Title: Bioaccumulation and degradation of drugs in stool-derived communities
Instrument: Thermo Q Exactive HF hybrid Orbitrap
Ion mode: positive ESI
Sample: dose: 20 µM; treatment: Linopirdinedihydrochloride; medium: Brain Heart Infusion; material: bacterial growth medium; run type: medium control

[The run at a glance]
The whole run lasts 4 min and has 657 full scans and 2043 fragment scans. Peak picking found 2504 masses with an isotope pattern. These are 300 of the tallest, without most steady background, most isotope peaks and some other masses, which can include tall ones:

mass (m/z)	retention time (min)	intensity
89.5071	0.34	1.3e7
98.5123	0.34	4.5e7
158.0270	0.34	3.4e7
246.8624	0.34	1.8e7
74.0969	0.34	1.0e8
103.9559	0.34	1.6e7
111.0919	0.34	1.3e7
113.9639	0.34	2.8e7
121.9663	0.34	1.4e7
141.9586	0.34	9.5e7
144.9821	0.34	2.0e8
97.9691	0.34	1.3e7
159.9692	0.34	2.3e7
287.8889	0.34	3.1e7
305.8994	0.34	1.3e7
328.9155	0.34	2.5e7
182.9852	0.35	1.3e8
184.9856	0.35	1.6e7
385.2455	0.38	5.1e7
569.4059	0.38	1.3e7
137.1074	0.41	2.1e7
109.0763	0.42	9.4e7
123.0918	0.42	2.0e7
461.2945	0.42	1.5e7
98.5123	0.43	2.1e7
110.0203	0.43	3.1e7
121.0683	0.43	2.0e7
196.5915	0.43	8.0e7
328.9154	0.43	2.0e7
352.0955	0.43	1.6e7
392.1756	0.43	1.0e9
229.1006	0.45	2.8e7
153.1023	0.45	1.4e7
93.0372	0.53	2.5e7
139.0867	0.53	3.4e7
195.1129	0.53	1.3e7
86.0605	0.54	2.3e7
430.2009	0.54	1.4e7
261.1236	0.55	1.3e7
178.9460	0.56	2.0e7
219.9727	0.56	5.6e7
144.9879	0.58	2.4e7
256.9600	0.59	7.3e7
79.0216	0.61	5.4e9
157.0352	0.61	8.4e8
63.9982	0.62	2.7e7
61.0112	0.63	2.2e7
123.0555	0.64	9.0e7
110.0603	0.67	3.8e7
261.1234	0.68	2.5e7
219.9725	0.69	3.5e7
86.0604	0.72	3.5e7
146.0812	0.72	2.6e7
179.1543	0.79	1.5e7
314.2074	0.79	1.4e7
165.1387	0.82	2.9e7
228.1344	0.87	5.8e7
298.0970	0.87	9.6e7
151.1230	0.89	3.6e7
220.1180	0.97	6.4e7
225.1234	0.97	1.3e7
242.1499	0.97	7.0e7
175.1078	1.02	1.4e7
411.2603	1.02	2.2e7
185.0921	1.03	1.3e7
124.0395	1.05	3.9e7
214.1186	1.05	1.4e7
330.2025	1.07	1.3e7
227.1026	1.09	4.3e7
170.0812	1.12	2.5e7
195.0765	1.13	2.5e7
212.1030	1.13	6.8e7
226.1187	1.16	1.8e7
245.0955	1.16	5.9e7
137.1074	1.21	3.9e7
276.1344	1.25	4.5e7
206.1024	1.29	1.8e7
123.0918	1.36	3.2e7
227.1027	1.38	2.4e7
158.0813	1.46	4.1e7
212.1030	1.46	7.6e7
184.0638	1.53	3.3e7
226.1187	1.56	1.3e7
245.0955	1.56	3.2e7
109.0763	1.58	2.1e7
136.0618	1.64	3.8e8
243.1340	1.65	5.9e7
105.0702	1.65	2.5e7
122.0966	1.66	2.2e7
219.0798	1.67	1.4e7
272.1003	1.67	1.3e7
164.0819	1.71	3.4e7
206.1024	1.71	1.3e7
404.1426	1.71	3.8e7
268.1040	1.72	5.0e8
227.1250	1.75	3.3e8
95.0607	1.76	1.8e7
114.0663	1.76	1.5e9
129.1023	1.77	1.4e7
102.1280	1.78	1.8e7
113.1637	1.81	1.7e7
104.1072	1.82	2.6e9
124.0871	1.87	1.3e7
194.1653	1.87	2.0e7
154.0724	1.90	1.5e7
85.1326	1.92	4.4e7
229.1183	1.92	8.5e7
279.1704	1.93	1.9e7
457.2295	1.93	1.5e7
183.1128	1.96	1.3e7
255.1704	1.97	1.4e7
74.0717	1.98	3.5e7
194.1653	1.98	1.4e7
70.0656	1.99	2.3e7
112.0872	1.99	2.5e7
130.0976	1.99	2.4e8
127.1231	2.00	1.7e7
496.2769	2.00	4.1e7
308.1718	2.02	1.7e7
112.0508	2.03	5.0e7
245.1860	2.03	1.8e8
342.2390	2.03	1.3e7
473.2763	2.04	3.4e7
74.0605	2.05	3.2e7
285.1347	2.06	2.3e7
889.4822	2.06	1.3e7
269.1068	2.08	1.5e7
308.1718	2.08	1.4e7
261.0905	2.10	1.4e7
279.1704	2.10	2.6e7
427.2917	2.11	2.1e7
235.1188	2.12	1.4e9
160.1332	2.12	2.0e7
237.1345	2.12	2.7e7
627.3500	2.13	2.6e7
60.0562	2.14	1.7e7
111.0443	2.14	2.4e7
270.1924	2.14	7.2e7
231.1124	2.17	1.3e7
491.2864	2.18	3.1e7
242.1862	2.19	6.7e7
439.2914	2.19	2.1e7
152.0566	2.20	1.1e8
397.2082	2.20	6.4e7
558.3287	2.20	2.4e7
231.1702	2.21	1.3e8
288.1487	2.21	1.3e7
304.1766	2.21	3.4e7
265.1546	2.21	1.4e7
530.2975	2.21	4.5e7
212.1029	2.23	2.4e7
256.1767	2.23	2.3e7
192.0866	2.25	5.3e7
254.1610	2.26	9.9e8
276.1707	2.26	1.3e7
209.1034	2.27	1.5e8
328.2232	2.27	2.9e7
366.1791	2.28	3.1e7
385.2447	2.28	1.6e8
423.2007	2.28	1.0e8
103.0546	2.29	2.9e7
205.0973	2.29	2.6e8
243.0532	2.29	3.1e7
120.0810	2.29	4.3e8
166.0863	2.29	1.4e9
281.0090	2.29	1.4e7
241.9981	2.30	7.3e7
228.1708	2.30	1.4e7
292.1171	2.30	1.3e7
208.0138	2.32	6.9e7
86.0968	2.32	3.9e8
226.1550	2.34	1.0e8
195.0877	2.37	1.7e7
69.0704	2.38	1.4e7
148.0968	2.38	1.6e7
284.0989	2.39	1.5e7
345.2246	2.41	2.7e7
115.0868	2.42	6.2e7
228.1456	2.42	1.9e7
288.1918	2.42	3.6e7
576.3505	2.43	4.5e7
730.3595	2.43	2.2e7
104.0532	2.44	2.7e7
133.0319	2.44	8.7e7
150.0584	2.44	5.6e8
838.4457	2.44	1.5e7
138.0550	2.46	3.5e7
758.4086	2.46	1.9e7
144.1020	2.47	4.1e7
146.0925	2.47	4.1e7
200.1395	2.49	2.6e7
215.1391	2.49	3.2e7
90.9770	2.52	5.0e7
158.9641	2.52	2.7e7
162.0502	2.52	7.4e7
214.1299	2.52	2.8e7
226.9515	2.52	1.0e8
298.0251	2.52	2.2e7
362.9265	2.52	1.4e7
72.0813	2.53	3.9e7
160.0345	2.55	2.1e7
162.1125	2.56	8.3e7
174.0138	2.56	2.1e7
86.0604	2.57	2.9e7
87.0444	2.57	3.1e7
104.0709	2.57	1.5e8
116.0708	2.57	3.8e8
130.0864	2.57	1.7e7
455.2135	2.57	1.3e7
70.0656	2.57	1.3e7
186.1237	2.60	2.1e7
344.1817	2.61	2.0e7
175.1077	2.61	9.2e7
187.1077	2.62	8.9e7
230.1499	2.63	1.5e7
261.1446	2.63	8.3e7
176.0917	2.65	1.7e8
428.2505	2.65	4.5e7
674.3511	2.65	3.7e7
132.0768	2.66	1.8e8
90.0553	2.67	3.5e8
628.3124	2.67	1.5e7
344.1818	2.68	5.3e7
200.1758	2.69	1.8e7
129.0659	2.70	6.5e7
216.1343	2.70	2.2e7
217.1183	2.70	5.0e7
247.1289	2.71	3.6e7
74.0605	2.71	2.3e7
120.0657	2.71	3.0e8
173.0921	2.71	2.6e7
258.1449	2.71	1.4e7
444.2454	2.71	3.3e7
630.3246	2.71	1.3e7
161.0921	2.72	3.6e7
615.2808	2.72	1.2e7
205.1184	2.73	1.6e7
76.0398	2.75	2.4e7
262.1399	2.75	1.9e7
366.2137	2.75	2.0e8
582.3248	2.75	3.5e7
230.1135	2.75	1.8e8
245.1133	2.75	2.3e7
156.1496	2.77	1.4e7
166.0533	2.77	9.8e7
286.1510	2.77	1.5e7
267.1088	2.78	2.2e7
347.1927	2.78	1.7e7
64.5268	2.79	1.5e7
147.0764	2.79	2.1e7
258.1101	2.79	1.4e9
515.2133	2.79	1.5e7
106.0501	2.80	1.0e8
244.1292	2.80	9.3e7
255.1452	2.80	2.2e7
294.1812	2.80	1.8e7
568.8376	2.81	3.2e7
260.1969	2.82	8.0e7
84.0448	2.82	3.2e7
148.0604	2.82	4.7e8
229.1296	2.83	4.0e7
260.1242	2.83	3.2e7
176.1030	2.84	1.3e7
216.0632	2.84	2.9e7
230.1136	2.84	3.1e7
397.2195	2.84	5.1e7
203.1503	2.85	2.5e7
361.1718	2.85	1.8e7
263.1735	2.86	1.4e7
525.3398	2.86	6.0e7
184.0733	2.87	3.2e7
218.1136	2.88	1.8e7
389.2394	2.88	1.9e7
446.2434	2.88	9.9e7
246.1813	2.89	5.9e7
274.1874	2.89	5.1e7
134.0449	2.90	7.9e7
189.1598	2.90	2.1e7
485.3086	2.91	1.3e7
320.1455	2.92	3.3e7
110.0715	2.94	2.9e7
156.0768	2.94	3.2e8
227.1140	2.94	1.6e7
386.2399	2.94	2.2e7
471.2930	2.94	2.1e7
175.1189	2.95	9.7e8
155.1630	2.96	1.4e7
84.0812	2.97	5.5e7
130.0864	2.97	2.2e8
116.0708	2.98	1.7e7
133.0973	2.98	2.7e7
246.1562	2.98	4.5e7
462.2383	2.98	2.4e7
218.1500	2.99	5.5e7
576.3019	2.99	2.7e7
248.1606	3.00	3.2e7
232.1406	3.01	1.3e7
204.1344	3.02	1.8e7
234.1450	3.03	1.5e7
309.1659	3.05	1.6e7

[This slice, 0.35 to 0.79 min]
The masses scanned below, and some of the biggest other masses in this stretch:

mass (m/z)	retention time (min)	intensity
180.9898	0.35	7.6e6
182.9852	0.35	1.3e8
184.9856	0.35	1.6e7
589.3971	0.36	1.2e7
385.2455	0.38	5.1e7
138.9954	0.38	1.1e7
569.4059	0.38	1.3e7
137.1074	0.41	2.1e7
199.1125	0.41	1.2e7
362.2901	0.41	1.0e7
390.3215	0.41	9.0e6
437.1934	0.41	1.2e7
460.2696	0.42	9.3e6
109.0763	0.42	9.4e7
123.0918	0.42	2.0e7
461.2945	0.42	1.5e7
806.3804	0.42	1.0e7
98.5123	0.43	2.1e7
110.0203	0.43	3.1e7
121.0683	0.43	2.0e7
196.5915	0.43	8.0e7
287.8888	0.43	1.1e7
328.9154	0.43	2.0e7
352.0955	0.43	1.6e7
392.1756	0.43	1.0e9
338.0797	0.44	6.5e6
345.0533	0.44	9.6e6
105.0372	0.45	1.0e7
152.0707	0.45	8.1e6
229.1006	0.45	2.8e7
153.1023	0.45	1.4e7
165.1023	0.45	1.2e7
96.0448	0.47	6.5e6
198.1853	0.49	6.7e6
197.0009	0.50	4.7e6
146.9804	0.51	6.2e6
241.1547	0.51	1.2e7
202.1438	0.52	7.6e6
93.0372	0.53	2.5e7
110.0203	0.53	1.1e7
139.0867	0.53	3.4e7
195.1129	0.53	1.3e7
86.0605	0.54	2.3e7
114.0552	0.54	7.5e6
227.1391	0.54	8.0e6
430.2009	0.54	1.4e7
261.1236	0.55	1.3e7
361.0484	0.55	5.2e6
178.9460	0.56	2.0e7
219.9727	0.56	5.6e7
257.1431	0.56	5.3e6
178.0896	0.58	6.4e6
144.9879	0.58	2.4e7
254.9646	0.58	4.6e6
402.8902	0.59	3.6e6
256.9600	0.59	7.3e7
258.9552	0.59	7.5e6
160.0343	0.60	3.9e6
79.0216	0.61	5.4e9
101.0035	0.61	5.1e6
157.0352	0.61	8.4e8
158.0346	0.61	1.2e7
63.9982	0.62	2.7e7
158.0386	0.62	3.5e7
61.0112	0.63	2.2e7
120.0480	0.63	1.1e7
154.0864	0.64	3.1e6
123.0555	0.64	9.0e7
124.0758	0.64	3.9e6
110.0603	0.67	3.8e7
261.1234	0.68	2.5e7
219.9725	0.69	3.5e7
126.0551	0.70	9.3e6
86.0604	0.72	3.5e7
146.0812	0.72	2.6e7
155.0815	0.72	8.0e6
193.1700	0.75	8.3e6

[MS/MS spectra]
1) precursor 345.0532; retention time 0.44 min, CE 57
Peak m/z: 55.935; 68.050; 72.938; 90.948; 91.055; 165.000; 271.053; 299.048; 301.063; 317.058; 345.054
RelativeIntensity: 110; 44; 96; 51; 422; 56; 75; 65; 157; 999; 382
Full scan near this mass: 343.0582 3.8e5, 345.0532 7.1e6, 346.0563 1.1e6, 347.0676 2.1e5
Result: Mass differences fit CO to 317.058, CO2 to 301.063. By mass alone: 91.055 C7H7+. Often a marker: 91.055 (benzyl or tropylium); isomers are possible.

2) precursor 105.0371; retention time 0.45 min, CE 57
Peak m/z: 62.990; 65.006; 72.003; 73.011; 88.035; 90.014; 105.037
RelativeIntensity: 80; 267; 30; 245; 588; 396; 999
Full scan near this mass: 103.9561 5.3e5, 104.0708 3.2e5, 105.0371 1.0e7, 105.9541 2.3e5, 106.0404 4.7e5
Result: Ion C4H9OS+, likely [M+H]+ of C4H8OS; structure open.
Peak assignments:
- m/z 62.990 CH3OS+
- m/z 65.006 CH5OS+
- m/z 73.011 C3H5S+
- m/z 105.037 C4H9OS+ precursor

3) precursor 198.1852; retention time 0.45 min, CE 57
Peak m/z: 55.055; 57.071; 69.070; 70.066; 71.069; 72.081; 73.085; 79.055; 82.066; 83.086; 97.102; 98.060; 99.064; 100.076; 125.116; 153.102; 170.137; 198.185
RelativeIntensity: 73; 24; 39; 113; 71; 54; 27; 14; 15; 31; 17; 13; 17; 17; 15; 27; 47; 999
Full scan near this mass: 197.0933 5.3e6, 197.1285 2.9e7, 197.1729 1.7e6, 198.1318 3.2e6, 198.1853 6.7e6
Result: [M+H]+ of C12H23NO; best candidate, uncertain: Azacyclotridecan-2-one, O=C1CCCCCCCCCCCN1.
Structure candidates, most likely first:
- Azacyclotridecan-2-one, O=C1CCCCCCCCCCCN1 as [M+H]+ 0.59
- 5-aminododecanoic acid, CCCCCCCC(N)CCCC(=O)O as [M+H-H2O]+ 0.03
- other 0.38
Peak assignments:
- m/z 55.055 C4H7+
- m/z 57.071 C4H9+
- m/z 69.070 C5H9+
- m/z 70.066 C4H8N+
- m/z 72.081 C4H10N+
- m/z 79.055 C6H7+
- m/z 82.066 C5H8N+
- m/z 83.086 C6H11+
- m/z 97.102 C7H13+
- m/z 98.060 C5H8NO+
- m/z 100.076 C5H10NO+
- m/z 198.185 C12H24NO+ precursor

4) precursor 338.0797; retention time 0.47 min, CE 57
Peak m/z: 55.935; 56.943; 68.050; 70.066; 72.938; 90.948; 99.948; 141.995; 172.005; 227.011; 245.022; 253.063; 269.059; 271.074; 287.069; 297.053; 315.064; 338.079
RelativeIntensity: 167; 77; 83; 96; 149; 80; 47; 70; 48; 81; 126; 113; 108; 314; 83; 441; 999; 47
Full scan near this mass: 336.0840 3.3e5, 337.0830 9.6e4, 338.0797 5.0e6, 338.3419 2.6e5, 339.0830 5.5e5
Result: Reads as iron adduct ion (FeC13H20N3O4+).

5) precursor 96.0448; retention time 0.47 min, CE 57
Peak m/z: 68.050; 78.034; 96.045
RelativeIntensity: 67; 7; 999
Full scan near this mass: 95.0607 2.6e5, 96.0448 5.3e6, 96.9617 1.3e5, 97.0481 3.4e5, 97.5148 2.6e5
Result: [M+H]+ of C5H5NO; best candidate, uncertain: 3-hydroxypyridine, Oc1cccnc1.
Structure candidates for C5H5NO [M+H]+, most likely first:
- 3-hydroxypyridine, Oc1cccnc1 0.52
- 4-Pyridinol, O=c1cc[nH]cc1 0.10
- other 0.38
Peak assignments:
- m/z 68.050 C4H6N+
- m/z 78.034 C5H4N+
- m/z 96.045 C5H6NO+ precursor

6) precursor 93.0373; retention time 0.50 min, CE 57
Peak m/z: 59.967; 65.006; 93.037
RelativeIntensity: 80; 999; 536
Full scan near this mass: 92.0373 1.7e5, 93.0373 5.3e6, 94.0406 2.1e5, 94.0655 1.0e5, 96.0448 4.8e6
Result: [M+H]+ of C3H8OS; best candidate, uncertain: 1-methylsulfinylethane, CCS(C)=O.
Structure candidates for C3H8OS [M+H]+, most likely first:
- 1-methylsulfinylethane, CCS(C)=O 0.51
- other 0.49
Peak assignments:
- m/z 65.006 CH5OS+
- m/z 93.037 C3H9OS+ precursor

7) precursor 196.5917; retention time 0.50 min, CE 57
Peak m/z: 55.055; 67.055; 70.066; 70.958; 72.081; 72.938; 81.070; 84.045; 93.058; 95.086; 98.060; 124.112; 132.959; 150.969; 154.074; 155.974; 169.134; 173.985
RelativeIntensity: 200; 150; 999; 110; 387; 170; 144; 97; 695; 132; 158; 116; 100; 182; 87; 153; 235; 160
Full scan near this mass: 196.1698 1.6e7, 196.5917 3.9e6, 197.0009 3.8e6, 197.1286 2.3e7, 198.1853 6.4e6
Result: Likely multiply charged ion. Another ion of the same compound would help confirm this. The spectrum may be mixed.

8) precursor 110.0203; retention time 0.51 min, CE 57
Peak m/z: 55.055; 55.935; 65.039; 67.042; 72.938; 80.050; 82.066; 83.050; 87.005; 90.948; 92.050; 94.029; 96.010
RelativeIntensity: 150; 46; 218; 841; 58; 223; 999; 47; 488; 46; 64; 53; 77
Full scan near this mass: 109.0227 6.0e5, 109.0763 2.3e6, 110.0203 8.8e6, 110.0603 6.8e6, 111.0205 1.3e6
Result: Likely inorganic or metal-containing ion. A better scan would help confirm this.

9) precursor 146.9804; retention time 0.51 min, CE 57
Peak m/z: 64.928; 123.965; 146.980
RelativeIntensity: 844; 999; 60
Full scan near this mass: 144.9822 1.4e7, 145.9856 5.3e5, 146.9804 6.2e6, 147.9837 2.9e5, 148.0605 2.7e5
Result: Likely inorganic or metal-containing ion.

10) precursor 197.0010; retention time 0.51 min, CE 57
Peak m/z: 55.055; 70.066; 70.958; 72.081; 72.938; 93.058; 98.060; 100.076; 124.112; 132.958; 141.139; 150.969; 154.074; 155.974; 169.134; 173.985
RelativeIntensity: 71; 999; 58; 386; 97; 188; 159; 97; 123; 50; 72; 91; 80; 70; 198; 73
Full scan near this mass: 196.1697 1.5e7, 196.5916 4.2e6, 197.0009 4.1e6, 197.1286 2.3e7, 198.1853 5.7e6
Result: Unassigned. The spectrum may be mixed.

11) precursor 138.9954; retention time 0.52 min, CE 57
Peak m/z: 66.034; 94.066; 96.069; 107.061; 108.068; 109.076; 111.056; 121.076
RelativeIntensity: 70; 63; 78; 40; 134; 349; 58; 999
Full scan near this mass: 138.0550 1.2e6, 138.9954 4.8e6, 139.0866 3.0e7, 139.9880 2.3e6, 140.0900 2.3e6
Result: No annotation. The spectrum may be mixed.

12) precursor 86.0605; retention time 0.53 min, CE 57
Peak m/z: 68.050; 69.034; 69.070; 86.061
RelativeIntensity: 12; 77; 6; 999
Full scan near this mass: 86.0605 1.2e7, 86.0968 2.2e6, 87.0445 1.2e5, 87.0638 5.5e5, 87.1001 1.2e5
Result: [M+H]+ of C4H7NO; a weak lead is 2-Pyrrolidinone, OC1=NCCC1 or something close to it.
Structure candidates, most likely first:
- 2-Pyrrolidinone, OC1=NCCC1 as [M+H]+ 0.44
- gamma-Aminobutyric acid, NCCCC(=O)O as [M+H-H2O]+ 0.05
- other 0.51
Peak assignments:
- m/z 68.050 C4H6N+
- m/z 69.034 C4H5O+
- m/z 86.061 C4H8NO+ precursor

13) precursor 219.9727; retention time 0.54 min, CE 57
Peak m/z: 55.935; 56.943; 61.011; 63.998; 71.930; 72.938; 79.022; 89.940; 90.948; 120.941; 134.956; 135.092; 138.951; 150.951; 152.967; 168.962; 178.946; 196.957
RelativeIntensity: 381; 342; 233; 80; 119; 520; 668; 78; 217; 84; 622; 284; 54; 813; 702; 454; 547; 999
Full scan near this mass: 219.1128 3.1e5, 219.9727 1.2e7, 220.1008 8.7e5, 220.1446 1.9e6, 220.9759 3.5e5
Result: Likely inorganic or metal-containing ion.

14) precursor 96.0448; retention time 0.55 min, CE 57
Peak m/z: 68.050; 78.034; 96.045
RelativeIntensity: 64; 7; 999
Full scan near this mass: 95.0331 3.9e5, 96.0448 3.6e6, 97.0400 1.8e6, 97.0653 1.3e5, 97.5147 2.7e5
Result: Ion formula C5H6NO+; adduct and structure open. Possibly formed in the source.
Peak assignments:
- m/z 68.050 C4H6N+
- m/z 78.034 C5H4N+
- m/z 96.045 C5H6NO+ precursor

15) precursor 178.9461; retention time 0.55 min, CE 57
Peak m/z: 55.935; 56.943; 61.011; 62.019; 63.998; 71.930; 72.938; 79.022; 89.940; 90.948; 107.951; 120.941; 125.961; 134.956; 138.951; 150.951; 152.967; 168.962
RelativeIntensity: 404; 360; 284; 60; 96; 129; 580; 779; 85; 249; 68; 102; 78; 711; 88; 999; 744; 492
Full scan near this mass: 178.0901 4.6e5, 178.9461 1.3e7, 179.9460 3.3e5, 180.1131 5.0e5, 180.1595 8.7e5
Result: Likely inorganic or metal-containing ion.

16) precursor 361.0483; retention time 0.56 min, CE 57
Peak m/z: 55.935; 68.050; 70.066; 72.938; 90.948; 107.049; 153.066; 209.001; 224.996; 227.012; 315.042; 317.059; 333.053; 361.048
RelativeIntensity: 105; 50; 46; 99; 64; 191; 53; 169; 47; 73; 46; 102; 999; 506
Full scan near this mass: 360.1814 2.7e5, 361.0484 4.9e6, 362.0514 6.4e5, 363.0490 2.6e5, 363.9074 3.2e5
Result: Reads as iron adduct ion (FeC15H17N2O5+).

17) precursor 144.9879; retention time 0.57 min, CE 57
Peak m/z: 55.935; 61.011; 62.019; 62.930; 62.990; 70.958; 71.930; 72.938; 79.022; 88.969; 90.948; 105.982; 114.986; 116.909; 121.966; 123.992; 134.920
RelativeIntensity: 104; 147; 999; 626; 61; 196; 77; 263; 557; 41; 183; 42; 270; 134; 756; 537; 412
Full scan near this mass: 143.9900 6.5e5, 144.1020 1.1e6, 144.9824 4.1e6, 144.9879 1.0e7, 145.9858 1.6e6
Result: Likely inorganic or metal-containing ion.

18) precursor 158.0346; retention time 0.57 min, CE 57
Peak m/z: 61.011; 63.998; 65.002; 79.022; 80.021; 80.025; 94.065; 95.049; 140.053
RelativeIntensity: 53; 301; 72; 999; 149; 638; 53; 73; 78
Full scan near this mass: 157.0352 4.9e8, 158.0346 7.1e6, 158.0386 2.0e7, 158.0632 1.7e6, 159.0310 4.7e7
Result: By mass alone: 95.049 C6H7O+, 80.025 C3H2N3+. The spectrum may be mixed.

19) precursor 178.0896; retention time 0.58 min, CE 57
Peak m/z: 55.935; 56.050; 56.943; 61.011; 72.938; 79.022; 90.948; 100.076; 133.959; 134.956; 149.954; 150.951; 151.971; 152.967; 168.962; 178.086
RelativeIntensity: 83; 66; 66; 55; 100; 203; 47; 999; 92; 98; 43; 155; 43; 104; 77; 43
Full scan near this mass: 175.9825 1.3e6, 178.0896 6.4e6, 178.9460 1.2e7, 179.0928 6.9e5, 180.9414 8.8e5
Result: Ion C7H16NO2S+, likely [M+H]+ of C7H15NO2S; structure open. A better scan would help confirm this.
Peak assignments:
- m/z 56.050 C3H6N+
- m/z 61.011 C2H5S+
- m/z 79.022 C2H7OS+
- m/z 100.076 C5H10NO+

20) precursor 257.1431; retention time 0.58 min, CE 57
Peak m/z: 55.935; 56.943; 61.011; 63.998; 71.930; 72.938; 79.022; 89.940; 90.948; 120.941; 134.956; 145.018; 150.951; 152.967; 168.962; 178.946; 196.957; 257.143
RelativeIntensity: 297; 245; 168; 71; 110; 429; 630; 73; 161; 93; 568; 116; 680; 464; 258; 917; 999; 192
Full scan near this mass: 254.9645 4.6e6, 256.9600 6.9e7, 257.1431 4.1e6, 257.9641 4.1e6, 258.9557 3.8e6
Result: Likely inorganic or metal-containing ion. The spectrum may be mixed.

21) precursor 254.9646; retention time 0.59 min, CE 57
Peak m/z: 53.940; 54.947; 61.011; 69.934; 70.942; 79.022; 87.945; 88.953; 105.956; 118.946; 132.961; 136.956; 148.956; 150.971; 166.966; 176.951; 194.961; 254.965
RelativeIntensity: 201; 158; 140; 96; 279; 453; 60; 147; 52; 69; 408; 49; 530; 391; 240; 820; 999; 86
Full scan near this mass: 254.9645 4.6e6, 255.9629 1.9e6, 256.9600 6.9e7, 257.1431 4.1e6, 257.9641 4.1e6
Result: Likely inorganic or metal-containing ion.

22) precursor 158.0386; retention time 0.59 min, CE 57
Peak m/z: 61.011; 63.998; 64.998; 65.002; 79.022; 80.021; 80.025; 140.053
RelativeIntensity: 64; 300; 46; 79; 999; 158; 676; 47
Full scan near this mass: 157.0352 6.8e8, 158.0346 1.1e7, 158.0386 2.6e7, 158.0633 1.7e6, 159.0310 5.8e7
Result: Ion formula C4H13O2S2+; adduct and structure open. What was isolated is the M+1 isotope of that ion.

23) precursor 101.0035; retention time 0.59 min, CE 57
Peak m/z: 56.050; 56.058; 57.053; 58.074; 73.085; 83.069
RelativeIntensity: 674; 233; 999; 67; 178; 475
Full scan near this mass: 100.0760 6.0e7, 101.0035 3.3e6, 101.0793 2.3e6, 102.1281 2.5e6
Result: Ion formula probably C2H6NaOS+. Another ion of the same compound would help confirm this.

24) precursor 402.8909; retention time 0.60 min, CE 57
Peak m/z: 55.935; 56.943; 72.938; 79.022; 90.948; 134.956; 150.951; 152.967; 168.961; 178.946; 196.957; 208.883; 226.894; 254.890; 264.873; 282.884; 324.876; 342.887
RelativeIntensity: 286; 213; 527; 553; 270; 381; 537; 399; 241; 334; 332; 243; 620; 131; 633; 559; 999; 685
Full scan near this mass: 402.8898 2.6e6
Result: Likely inorganic or metal-containing ion.

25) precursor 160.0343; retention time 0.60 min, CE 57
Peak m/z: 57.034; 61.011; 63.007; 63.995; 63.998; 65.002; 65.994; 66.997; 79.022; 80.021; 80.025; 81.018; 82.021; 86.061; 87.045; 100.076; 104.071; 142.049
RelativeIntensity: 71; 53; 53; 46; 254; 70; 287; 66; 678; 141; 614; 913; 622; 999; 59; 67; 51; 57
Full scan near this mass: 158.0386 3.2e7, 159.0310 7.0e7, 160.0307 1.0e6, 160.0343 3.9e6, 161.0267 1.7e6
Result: No annotation.

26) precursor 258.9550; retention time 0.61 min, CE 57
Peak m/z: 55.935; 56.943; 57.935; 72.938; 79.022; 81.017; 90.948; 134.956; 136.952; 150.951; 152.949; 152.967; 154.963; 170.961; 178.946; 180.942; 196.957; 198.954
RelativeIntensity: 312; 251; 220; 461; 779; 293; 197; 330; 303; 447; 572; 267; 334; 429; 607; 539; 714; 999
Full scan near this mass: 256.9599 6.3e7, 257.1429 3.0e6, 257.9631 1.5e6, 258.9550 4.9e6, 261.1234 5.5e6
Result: Likely inorganic or metal-containing ion.

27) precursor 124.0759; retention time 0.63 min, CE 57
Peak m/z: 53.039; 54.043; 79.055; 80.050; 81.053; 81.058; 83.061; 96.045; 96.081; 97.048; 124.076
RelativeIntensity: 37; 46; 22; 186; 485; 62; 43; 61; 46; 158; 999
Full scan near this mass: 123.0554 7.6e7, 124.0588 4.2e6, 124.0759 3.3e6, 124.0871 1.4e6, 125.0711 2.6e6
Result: Ion C7H10NO+, likely [M+H]+ of C7H9NO; structure open. The spectrum may be mixed.

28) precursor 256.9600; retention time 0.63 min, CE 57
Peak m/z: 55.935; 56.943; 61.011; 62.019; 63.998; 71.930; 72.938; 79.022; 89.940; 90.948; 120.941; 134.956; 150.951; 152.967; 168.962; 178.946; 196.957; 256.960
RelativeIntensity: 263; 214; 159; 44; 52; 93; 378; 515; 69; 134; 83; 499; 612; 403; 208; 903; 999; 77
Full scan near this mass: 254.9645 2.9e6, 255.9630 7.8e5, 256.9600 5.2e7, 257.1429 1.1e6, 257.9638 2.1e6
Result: Likely inorganic or metal-containing ion.

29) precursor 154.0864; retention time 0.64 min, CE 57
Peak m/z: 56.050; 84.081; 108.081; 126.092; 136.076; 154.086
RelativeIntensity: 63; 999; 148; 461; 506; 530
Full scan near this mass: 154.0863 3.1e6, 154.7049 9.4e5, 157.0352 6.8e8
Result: Ion C8H12NO2+, likely [M+H]+ of C8H11NO2; structure open.
Peak assignments:
- m/z 56.050 C3H6N+
- m/z 84.081 C5H10N+
- m/z 108.081 C7H10N+
- m/z 126.092 C7H12NO+
- m/z 136.076 C8H10NO+
- m/z 154.086 C8H12NO2+ precursor

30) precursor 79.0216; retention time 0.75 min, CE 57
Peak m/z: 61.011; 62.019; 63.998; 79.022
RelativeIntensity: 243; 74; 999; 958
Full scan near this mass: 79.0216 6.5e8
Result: Best structure, with high confidence: Dimethyl sulfoxide, C[S+](C)[O-] (C2H6OS, [M+H]+).
Structure candidates for C2H6OS [M+H]+, most likely first:
- Dimethyl sulfoxide, C[S+](C)[O-] 0.90
- other 0.10
Peak assignments:
- m/z 61.011 C2H5S+
- m/z 79.022 C2H7OS+ precursor

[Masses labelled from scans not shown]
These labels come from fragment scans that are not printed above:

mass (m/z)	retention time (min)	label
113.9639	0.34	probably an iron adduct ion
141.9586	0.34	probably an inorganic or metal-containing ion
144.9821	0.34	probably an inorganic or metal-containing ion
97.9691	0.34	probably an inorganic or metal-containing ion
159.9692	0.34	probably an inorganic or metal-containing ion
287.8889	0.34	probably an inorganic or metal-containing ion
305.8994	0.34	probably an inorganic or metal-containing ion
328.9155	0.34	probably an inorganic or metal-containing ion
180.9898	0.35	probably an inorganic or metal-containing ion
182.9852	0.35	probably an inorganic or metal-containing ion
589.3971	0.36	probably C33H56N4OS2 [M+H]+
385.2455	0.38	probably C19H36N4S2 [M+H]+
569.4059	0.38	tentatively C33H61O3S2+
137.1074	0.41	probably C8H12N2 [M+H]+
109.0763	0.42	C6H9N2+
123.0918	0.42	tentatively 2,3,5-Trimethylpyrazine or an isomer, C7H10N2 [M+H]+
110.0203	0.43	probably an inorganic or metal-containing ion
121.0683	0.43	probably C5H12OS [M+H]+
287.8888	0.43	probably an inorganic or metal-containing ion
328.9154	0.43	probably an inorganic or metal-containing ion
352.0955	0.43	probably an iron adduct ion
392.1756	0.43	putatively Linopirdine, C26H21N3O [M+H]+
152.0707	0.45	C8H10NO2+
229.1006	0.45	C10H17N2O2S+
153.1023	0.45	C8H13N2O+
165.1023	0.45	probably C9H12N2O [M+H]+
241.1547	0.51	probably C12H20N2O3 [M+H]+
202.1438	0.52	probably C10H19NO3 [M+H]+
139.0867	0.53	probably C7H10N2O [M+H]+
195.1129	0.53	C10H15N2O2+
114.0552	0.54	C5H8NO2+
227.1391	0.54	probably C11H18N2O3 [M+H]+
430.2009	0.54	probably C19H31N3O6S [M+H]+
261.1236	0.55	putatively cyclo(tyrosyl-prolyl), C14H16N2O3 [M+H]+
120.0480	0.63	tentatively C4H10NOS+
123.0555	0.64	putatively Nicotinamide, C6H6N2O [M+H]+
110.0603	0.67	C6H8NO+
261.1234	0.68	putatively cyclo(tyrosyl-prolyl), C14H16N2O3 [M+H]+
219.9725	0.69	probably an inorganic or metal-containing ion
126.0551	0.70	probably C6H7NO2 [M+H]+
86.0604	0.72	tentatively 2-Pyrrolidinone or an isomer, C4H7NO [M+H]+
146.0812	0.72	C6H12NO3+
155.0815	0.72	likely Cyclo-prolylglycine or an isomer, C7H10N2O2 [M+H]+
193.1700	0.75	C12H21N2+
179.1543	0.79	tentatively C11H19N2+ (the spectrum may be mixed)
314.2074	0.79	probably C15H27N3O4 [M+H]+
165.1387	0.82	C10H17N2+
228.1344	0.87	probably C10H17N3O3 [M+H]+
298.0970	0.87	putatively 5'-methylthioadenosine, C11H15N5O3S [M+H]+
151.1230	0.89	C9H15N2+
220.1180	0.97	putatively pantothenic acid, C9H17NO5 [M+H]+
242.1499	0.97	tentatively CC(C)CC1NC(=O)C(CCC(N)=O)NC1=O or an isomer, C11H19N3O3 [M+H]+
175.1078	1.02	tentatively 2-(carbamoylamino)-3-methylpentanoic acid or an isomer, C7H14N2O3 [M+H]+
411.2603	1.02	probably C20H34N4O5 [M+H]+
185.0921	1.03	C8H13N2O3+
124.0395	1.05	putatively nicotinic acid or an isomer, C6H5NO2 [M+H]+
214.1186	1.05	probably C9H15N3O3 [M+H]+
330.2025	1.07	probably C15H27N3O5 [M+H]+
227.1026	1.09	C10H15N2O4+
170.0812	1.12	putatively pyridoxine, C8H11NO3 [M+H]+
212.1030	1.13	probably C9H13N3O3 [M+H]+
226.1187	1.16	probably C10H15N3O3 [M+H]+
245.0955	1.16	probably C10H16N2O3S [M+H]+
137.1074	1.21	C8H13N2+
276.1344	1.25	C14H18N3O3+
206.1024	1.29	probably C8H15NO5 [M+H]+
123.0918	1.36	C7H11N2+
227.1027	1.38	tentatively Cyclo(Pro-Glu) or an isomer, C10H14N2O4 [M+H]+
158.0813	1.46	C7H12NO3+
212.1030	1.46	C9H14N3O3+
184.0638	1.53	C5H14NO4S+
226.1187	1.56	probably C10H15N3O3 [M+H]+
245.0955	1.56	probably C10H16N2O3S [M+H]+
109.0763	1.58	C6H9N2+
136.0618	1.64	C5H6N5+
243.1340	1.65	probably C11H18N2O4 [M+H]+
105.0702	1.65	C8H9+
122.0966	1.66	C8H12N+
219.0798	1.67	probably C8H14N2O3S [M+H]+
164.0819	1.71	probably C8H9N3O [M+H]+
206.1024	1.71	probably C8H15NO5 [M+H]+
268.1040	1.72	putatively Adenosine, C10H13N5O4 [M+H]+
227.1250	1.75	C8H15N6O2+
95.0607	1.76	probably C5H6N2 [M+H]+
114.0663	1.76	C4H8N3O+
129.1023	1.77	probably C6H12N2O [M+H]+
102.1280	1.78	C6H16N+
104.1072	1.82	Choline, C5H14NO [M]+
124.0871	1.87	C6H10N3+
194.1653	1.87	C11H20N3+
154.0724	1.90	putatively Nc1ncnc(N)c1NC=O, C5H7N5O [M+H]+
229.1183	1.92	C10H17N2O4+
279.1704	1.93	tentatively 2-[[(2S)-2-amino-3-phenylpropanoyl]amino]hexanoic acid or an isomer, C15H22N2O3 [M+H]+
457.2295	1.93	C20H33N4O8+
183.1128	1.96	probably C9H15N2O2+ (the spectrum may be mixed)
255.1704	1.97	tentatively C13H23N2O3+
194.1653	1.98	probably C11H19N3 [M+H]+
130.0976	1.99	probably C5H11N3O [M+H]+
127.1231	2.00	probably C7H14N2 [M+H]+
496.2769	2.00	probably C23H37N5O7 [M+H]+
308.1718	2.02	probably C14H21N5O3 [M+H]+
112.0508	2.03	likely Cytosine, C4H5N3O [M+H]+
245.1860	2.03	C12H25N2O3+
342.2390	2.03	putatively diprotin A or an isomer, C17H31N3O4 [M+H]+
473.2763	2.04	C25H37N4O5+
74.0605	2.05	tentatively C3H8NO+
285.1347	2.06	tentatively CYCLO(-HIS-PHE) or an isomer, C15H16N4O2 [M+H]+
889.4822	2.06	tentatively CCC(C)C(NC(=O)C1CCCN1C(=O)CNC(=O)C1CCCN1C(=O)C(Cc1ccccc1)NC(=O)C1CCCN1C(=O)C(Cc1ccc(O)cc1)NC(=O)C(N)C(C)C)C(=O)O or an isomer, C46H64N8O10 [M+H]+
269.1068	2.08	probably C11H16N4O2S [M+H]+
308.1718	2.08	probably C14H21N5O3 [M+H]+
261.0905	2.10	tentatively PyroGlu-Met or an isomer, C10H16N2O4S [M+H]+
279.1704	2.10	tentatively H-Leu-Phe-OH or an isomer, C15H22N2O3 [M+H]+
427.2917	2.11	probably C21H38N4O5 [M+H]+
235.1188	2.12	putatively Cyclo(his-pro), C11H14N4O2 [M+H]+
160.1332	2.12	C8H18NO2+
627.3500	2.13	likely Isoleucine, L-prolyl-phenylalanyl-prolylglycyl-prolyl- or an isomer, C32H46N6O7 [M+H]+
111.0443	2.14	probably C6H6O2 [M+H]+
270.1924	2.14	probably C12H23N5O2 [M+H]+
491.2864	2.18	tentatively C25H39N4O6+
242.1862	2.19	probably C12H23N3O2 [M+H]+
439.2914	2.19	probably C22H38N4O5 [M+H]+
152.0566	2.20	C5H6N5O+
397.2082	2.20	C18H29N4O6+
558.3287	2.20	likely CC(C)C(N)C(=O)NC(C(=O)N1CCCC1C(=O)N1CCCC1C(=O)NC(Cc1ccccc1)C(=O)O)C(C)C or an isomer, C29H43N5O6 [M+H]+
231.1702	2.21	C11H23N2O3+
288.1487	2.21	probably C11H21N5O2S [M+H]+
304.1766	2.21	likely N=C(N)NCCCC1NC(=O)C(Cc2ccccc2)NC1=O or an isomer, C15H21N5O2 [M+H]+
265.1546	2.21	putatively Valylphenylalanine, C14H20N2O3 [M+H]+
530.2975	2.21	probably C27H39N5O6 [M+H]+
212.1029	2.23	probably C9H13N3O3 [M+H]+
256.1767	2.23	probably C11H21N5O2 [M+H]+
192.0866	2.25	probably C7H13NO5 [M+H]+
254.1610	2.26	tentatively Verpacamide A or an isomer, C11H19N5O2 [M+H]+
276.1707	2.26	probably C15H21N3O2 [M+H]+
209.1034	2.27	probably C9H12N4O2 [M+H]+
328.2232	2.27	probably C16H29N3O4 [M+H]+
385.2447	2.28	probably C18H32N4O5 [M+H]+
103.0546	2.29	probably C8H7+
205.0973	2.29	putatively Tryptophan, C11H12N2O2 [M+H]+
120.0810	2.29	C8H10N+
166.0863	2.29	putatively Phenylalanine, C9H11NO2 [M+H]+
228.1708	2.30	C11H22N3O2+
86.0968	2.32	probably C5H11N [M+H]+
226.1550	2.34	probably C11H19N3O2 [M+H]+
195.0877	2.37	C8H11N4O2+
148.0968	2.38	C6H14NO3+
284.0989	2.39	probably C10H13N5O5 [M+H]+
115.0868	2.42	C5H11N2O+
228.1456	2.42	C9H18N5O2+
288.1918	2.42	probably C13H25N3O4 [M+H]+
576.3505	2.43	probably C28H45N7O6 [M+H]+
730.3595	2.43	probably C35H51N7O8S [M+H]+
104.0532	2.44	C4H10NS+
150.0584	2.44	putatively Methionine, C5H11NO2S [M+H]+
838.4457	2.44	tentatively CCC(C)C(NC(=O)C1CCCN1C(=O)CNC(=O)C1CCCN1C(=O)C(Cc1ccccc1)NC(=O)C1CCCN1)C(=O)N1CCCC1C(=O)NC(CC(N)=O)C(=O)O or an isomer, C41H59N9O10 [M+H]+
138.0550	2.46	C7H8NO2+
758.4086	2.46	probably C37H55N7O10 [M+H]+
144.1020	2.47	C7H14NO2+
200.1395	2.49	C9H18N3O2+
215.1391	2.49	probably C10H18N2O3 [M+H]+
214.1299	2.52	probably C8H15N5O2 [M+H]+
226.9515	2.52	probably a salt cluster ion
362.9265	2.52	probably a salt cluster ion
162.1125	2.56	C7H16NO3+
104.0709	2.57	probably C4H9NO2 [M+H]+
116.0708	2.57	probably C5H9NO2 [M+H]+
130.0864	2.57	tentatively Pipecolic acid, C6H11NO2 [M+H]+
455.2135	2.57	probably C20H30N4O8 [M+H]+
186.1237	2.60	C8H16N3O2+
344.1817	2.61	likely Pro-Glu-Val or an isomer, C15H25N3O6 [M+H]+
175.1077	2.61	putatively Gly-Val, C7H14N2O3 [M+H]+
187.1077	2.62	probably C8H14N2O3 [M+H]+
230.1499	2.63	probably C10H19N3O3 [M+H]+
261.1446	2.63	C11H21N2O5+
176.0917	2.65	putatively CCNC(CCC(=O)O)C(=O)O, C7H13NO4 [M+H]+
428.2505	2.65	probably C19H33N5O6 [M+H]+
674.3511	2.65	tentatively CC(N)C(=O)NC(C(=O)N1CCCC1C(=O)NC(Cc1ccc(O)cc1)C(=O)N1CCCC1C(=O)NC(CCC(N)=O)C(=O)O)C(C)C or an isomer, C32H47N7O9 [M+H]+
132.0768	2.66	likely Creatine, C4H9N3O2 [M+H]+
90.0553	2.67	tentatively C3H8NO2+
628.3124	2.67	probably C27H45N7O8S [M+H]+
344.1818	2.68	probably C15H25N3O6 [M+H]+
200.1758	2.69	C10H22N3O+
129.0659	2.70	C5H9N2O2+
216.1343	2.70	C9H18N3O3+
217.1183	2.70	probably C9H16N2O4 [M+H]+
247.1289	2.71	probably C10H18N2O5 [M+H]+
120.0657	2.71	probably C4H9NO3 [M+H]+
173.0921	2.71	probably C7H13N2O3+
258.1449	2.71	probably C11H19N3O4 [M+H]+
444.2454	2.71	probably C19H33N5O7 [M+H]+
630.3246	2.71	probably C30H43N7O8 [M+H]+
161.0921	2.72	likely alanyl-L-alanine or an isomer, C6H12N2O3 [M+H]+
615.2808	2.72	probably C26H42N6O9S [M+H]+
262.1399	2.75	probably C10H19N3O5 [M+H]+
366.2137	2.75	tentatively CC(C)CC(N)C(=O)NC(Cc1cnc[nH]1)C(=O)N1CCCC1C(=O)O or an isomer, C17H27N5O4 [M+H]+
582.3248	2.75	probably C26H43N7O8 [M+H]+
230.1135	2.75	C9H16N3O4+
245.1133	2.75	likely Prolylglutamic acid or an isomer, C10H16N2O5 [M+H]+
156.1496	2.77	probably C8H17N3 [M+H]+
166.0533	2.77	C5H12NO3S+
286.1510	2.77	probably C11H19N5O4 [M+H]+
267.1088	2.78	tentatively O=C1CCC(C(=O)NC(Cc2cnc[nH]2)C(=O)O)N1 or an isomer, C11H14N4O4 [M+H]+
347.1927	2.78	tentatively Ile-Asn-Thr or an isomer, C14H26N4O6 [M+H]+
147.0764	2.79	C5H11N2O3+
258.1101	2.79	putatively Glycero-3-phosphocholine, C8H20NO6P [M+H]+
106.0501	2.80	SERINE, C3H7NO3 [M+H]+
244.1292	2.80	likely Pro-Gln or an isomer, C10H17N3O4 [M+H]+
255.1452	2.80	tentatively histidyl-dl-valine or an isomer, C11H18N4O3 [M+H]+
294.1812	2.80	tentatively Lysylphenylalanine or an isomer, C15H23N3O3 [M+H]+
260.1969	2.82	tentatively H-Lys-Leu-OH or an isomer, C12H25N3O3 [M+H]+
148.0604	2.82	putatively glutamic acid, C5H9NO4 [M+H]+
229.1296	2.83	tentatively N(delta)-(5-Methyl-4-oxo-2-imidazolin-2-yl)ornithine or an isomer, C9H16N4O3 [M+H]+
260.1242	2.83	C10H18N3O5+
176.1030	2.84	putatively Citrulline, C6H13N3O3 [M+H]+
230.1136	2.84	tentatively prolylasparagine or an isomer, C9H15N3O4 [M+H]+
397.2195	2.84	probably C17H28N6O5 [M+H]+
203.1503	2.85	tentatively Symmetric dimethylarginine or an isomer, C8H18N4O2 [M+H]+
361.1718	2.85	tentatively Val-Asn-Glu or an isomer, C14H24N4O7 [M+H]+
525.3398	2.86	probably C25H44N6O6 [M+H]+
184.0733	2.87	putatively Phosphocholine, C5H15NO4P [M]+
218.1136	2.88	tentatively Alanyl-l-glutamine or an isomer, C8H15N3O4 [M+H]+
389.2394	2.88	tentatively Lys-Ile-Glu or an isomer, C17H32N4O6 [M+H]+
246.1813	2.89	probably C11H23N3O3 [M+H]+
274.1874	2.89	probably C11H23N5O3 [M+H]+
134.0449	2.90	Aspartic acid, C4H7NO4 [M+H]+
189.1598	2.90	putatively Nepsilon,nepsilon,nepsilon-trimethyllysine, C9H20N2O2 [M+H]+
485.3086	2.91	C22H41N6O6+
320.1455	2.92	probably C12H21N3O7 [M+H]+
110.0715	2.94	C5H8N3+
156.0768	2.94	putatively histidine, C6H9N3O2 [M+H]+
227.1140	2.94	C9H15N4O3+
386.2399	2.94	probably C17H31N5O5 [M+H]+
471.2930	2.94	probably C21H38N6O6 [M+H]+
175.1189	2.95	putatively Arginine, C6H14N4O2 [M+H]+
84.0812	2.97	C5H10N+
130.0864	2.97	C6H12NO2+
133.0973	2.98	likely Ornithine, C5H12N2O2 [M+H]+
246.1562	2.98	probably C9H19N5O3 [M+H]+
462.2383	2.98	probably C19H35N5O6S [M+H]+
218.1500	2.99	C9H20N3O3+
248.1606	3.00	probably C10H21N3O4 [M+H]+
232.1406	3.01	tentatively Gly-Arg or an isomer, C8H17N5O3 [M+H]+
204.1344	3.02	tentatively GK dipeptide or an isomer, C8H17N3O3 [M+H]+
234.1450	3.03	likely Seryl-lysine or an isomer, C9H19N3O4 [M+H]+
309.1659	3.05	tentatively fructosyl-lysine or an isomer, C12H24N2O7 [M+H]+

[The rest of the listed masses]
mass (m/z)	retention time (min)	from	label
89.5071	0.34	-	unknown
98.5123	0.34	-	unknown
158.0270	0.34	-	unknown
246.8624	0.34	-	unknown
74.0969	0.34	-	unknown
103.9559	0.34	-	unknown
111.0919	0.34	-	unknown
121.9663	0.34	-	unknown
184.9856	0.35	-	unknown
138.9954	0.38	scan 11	unknown
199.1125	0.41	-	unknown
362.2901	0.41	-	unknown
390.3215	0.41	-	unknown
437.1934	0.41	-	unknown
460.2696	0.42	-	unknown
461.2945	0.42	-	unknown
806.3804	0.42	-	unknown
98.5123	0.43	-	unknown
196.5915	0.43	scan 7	probably a multiply charged ion
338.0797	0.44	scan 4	probably an iron adduct ion
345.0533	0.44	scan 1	unknown
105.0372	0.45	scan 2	probably C4H8OS [M+H]+
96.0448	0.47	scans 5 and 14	tentatively 3-hydroxypyridine, C5H5NO [M+H]+
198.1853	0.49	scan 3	tentatively Azacyclotridecan-2-one, C12H23NO [M+H]+, usually a lab contaminant
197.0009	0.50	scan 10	unknown
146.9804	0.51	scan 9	probably an inorganic or metal-containing ion
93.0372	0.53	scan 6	tentatively 1-methylsulfinylethane, C3H8OS [M+H]+
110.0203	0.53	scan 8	probably an inorganic or metal-containing ion
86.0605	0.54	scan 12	tentatively 2-Pyrrolidinone or an isomer, C4H7NO [M+H]+
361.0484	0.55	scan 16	probably an iron adduct ion
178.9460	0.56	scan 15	probably an inorganic or metal-containing ion
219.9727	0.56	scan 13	probably an inorganic or metal-containing ion
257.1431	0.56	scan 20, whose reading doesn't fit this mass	unknown
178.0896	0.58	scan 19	probably C7H15NO2S [M+H]+
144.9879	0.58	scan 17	probably an inorganic or metal-containing ion
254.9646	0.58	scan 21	probably an inorganic or metal-containing ion
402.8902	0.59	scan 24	probably an inorganic or metal-containing ion
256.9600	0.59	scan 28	probably an inorganic or metal-containing ion
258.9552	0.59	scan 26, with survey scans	probably an isotope peak of 256.9600
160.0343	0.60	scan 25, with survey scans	probably an isotope peak of 157.0352
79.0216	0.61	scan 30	Dimethyl sulfoxide, C2H6OS [M+H]+, usually a lab contaminant
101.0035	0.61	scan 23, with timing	probably [M+Na]+ of the molecule that gives 79.0216 (Dimethyl sulfoxide), usually a lab contaminant
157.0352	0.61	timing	probably [2M+H]+ of the molecule that gives 79.0216 (Dimethyl sulfoxide), usually a lab contaminant
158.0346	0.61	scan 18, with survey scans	probably an isotope peak of 157.0352
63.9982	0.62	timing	probably an in-source fragment of the molecule that gives 79.0216 (Dimethyl sulfoxide), usually a lab contaminant
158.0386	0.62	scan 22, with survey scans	probably an isotope peak of 157.0352
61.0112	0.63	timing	probably [M+H-H2O]+ of the molecule that gives 79.0216 (Dimethyl sulfoxide), usually a lab contaminant
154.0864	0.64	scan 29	probably C8H11NO2 [M+H]+
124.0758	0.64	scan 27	probably C7H9NO [M+H]+ (the spectrum may be mixed)
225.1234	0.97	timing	probably [M+H-NH3]+ of the molecule that gives 242.1499 (tentatively CC(C)CC1NC(=O)C(CCC(N)=O)NC1=O or an isomer)
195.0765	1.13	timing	probably [M+H-NH3]+ of the molecule that gives 212.1030 (C9H13N3O3)
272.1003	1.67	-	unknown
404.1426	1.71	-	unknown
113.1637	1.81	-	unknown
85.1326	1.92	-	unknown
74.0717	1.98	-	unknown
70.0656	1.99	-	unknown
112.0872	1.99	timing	probably [M+H-H2O]+ of the molecule that gives 130.0976 (C5H11N3O)
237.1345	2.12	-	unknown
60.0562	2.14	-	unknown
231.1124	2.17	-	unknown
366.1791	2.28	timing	probably [M+K]+ of the molecule that gives 328.2232 (C16H29N3O4)
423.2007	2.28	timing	probably [M+K]+ of the molecule that gives 385.2447 (C18H32N4O5)
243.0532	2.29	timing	probably [M+K]+ of the molecule that gives 205.0973 (putatively Tryptophan)
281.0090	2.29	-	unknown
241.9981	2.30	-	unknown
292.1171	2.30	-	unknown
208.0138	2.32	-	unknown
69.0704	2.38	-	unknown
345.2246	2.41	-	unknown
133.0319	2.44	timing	probably [M+H-NH3]+ of the molecule that gives 150.0584 (putatively Methionine)
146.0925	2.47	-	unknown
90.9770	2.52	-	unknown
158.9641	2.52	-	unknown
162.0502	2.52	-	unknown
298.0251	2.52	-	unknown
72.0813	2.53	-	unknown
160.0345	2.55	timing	probably [M+2Na-H]+ of the molecule that gives 116.0708 (C5H9NO2)
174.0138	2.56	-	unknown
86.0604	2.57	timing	probably [M+H-H2O]+ of the molecule that gives 104.0709 (C4H9NO2)
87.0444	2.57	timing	probably [M+H-NH3]+ of the molecule that gives 104.0709 (C4H9NO2)
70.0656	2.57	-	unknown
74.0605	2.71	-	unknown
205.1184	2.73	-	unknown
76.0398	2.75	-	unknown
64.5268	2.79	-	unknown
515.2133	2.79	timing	probably [2M+H]+ of the molecule that gives 258.1101 (putatively Glycero-3-phosphocholine)
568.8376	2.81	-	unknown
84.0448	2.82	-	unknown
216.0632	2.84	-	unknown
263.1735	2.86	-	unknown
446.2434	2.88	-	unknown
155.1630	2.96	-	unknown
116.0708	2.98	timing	probably [M+H-NH3]+ of the molecule that gives 133.0973 (likely Ornithine)
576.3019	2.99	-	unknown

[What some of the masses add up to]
- At 0.61 min, 5 masses probably come from one molecule, Dimethyl sulfoxide (C2H6OS), usually a lab contaminant: 79.0216 [M+H]+, 101.0035 [M+Na]+, 61.0112 [M+H-H2O]+, 157.0352 [2M+H]+ and 63.9982 fragment.
- At 0.97 min, 2 masses probably come from one molecule, tentatively CC(C)CC1NC(=O)C(CCC(N)=O)NC1=O or an isomer (C11H19N3O3): 242.1499 [M+H]+ and 225.1234 [M+H-NH3]+.
- At 1.13 min, 2 masses probably come from one molecule, C9H13N3O3: 212.1030 [M+H]+ and 195.0765 [M+H-NH3]+.
- At 1.99 min, 2 masses probably come from one molecule, C5H11N3O: 130.0976 [M+H]+ and 112.0872 [M+H-H2O]+.
- At 2.27 min, 2 masses probably come from one molecule, C16H29N3O4: 328.2232 [M+H]+ and 366.1791 [M+K]+.
- At 2.28 min, 2 masses probably come from one molecule, C18H32N4O5: 385.2447 [M+H]+ and 423.2007 [M+K]+.
- At 2.29 min, 2 masses probably come from one molecule, putatively Tryptophan (C11H12N2O2): 205.0973 [M+H]+ and 243.0532 [M+K]+.
- At 2.44 min, 2 masses probably come from one molecule, putatively Methionine (C5H11NO2S): 150.0584 [M+H]+ and 133.0319 [M+H-NH3]+.
- At 2.57 min, 2 masses probably come from one molecule, C5H9NO2: 116.0708 [M+H]+ and 160.0345 [M+2Na-H]+.
- At 2.57 min, 3 masses probably come from one molecule, C4H9NO2: 104.0709 [M+H]+, 86.0604 [M+H-H2O]+ and 87.0444 [M+H-NH3]+.
- At 2.79 min, 2 masses probably come from one molecule, putatively Glycero-3-phosphocholine (C8H20NO6P): 258.1101 [M+H]+ and 515.2133 [2M+H]+.
- At 2.98 min, 2 masses probably come from one molecule, likely Ornithine (C5H12N2O2): 133.0973 [M+H]+ and 116.0708 [M+H-NH3]+.